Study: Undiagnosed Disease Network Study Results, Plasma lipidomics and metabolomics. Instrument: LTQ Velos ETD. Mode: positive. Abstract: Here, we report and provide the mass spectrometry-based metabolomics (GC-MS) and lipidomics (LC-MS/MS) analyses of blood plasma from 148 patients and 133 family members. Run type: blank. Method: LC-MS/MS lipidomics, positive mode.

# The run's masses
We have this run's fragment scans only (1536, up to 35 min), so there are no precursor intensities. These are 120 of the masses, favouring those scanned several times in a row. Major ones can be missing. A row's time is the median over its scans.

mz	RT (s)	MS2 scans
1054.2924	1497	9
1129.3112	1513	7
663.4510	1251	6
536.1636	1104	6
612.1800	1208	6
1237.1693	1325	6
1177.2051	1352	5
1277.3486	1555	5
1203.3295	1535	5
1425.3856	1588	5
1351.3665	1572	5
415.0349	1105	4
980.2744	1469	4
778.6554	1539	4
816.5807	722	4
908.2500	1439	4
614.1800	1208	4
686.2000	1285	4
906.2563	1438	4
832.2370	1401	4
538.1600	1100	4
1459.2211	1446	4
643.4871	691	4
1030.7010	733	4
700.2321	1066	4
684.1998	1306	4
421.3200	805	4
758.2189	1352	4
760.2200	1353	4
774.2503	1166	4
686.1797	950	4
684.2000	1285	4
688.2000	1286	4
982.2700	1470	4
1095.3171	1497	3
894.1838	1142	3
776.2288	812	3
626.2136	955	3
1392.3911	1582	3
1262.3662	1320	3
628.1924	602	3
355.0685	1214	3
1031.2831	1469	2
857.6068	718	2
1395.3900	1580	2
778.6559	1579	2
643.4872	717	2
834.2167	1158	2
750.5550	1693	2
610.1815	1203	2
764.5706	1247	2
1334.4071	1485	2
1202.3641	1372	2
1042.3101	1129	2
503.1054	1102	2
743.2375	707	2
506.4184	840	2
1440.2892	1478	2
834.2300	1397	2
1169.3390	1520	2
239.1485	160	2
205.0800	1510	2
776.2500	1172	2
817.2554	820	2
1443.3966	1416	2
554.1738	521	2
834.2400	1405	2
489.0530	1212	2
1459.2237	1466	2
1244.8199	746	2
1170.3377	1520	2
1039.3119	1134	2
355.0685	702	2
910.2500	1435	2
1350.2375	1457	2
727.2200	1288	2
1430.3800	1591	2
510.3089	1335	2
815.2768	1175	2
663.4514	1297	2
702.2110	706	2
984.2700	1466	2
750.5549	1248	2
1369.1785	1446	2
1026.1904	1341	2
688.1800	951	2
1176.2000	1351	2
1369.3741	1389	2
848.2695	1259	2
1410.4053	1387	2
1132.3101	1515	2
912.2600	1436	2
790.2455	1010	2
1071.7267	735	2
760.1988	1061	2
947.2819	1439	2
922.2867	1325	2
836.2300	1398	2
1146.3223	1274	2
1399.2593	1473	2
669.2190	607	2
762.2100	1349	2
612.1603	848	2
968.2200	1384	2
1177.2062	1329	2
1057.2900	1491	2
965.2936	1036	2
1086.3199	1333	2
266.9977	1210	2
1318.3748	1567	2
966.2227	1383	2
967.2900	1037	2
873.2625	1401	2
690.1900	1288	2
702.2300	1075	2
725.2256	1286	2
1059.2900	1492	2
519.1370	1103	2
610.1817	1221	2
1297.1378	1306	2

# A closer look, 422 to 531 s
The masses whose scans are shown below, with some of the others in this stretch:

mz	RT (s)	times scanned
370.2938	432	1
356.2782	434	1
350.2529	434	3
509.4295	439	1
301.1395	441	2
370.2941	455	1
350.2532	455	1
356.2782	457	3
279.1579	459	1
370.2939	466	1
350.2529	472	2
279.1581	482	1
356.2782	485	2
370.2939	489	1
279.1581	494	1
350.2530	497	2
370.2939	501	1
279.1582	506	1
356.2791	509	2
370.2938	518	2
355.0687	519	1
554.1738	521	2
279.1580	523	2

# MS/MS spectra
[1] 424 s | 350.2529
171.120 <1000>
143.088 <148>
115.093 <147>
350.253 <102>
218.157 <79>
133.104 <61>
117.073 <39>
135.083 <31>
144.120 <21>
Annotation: Candidate ion formulas, none certain: C21H36NOS+, score 0.31.

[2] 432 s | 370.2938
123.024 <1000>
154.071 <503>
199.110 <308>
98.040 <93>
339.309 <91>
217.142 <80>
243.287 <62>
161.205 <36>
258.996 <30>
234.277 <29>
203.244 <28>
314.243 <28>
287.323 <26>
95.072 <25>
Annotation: Best ion formula, uncertain: C21H40NO4+. This scan alone may not settle the call.

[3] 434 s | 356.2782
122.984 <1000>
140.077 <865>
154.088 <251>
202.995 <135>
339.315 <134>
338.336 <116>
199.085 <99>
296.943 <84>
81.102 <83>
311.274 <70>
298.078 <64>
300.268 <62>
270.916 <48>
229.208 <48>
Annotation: Best ion formula, uncertain: C20H38NO4+. This scan alone may not settle the call. Much of the strong signal is not assigned to this ion.

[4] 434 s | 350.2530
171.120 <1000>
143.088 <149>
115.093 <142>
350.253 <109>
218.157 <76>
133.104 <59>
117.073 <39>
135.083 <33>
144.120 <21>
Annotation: Candidate ion formulas, none certain: C21H36NOS+, score 0.31.

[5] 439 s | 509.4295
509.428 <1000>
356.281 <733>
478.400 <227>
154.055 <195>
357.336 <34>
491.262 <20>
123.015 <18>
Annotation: Candidate ion formulas, none certain: C30H57N2O4+, score 0.43.

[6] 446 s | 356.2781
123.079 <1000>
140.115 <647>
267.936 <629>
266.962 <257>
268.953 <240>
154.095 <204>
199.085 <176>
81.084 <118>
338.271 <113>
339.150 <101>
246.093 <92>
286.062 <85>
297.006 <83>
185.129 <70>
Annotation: Best ion formula, uncertain: C20H38NO4+. Much of the strong signal is not assigned to this ion.

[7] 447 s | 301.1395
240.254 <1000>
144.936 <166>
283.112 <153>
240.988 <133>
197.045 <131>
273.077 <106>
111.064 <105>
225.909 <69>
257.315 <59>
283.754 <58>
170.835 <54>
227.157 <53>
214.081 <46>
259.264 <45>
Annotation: Ion formula C16H22NaO4+; adduct and structure open. Another ion of the same compound would help confirm this.

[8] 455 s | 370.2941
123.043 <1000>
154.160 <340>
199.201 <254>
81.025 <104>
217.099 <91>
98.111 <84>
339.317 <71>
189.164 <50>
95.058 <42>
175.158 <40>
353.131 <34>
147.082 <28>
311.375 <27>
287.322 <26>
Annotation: Best ion formula, uncertain: C21H40NO4+. Estimated probability 0.83.
Peak formulas, by exact mass:
- 123.043 C7H7O2+
- 189.164 C14H21+

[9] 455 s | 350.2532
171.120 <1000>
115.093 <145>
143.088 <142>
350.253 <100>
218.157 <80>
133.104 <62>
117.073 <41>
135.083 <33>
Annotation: Candidate ion formulas, none certain: C21H36NOS+, score 0.33.

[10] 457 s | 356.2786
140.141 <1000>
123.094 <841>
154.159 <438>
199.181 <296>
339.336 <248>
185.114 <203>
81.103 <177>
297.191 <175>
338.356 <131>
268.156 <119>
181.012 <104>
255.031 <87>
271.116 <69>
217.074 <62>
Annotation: Best ion formula, uncertain: C20H38NO4+. Much of the strong signal is not assigned to this ion.

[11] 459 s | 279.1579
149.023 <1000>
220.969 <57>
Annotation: Tentatively Dibutyl phthalate, CCCCOC(=O)c1ccccc1C(=O)OCCCC or a related isomer (C16H22O4, [M+H]+). Estimated probability 0.52.
Peak formulas, by exact mass:
- 149.023 C8H5O3+

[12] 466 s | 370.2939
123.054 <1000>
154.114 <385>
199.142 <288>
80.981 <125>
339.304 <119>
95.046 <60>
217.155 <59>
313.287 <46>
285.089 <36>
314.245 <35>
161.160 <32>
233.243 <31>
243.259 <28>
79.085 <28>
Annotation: Best ion formula, uncertain: C21H40NO4+. This scan alone may not settle the call. Much of the strong signal is not assigned to this ion.

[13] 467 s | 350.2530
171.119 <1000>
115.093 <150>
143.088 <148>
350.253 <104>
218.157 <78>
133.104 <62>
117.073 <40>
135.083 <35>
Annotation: Candidate ion formulas, none certain: C21H36NOS+, score 0.35.

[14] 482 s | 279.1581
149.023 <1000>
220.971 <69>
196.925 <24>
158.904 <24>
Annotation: Ion C16H23O4+, likely [M+H]+ of C16H22O4; structure open. Estimated probability 0.96.
Peak formulas, by exact mass:
- 149.023 C8H5O3+

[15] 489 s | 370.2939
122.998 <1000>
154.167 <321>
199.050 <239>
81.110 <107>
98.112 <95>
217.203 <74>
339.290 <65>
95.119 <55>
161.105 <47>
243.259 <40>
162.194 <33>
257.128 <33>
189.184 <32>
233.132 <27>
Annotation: Best ion formula, uncertain: C21H40NO4+. This scan alone may not settle the call. Much of the strong signal is not assigned to this ion.

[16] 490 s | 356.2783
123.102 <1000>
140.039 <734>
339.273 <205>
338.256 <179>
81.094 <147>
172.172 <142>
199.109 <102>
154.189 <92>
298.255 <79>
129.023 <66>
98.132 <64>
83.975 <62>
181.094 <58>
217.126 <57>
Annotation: Best ion formula, uncertain: C20H38NO4+. This scan alone may not settle the call. Much of the strong signal is not assigned to this ion.

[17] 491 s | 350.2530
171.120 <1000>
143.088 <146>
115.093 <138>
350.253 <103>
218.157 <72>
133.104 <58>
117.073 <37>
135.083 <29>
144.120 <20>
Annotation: Candidate ion formulas, none certain: C21H36NOS+, score 0.35.

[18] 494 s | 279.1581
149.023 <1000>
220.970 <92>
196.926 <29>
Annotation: Ion C16H23O4+, likely [M+H]+ of C16H22O4; structure open. Estimated probability 0.96. Class: Benzene and substituted derivatives.
Peak formulas, by exact mass:
- 149.023 C8H5O3+

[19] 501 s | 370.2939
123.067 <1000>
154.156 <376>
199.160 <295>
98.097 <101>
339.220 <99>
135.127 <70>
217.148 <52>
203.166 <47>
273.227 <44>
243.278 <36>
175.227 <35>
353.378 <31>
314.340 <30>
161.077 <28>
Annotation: Best ion formula, uncertain: C21H40NO4+. This scan alone may not settle the call. Estimated probability 0.78.
Peak formulas, by exact mass:
- 98.097 C6H12N+
- 123.067 C7H9NO+•

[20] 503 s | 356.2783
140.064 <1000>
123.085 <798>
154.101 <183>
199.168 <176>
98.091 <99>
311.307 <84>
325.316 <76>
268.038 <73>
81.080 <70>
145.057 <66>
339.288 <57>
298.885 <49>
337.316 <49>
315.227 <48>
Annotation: Best ion formula, uncertain: C20H38NO4+. Much of the strong signal is not assigned to this ion.

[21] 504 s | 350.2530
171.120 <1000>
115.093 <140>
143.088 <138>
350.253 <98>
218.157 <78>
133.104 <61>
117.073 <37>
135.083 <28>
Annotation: Candidate ion formulas, none certain: C21H36NOS+, score 0.35.

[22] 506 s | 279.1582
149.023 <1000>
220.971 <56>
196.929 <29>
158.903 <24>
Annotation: Ion C16H23O4+, likely [M+H]+ of C16H22O4; structure open. Estimated probability 0.96. Class: Benzene and substituted derivatives.
Peak formulas, by exact mass:
- 149.023 C8H5O3+

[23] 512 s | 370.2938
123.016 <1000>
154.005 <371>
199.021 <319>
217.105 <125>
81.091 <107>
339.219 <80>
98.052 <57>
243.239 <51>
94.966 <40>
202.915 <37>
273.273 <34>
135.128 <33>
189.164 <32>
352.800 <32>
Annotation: Best ion formula, uncertain: C21H40NO4+. This scan alone may not settle the call. Much of the strong signal is not assigned to this ion.

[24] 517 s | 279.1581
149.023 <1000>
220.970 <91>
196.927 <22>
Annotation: Ion C16H23O4+, likely [M+H]+ of C16H22O4; structure open. Estimated probability 0.83.
Peak formulas, by exact mass:
- 149.023 C8H5O3+

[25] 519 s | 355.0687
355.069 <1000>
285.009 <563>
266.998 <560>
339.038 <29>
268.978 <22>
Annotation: Reads as siloxane background ion. Estimated probability 0.95.

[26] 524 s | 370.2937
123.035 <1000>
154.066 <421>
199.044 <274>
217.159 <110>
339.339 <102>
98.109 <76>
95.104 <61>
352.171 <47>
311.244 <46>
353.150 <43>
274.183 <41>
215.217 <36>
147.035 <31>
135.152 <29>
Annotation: Best ion formula, uncertain: C21H40NO4+. This scan alone may not settle the call.

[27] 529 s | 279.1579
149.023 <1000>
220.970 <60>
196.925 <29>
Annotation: Ion C16H23O4+, likely [M+H]+ of C16H22O4; structure open. Estimated probability 0.96. Class: Benzene and substituted derivatives.
Peak formulas, by exact mass:
- 149.023 C8H5O3+

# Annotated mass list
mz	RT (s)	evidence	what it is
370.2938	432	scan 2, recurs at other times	tentatively C21H40NO4+ (perhaps background, or a peak's tail)
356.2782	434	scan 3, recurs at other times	tentatively C20H38NO4+ (the spectrum may be mixed) (perhaps background, or a peak's tail)
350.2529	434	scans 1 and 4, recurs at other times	not assigned (perhaps background, or a peak's tail)
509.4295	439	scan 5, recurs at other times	not assigned (perhaps background, or a peak's tail)
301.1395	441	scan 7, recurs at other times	probably C16H22NaO4+ (perhaps background, or a peak's tail)
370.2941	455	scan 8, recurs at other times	tentatively C21H40NO4+ (perhaps background, or a peak's tail)
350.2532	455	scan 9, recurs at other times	not assigned (perhaps background, or a peak's tail)
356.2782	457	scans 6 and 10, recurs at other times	tentatively C20H38NO4+ (the spectrum may be mixed) (perhaps background, or a peak's tail)
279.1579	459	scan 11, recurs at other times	tentatively Dibutyl phthalate or an isomer, C16H22O4 [M+H]+, usually a lab contaminant (perhaps background, or a peak's tail)
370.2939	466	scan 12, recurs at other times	tentatively C21H40NO4+ (the spectrum may be mixed) (perhaps background, or a peak's tail)
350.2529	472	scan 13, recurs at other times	not assigned (perhaps background, or a peak's tail)
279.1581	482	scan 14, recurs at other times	probably C16H22O4 [M+H]+ (perhaps background, or a peak's tail)
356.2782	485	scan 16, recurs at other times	tentatively C20H38NO4+ (the spectrum may be mixed) (perhaps background, or a peak's tail)
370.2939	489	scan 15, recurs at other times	tentatively C21H40NO4+ (the spectrum may be mixed) (perhaps background, or a peak's tail)
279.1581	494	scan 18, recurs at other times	probably C16H22O4 [M+H]+ (perhaps background, or a peak's tail)
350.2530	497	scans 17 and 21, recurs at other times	not assigned (perhaps background, or a peak's tail)
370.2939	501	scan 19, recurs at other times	tentatively C21H40NO4+ (perhaps background, or a peak's tail)
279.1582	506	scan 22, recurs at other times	probably C16H22O4 [M+H]+ (perhaps background, or a peak's tail)
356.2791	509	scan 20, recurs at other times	tentatively C20H38NO4+ (the spectrum may be mixed) (perhaps background, or a peak's tail)
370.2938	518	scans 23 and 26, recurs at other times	tentatively C21H40NO4+ (the spectrum may be mixed) (perhaps background, or a peak's tail)
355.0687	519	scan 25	probably a siloxane background ion
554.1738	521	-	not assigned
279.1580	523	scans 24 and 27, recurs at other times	probably C16H22O4 [M+H]+ (perhaps background, or a peak's tail)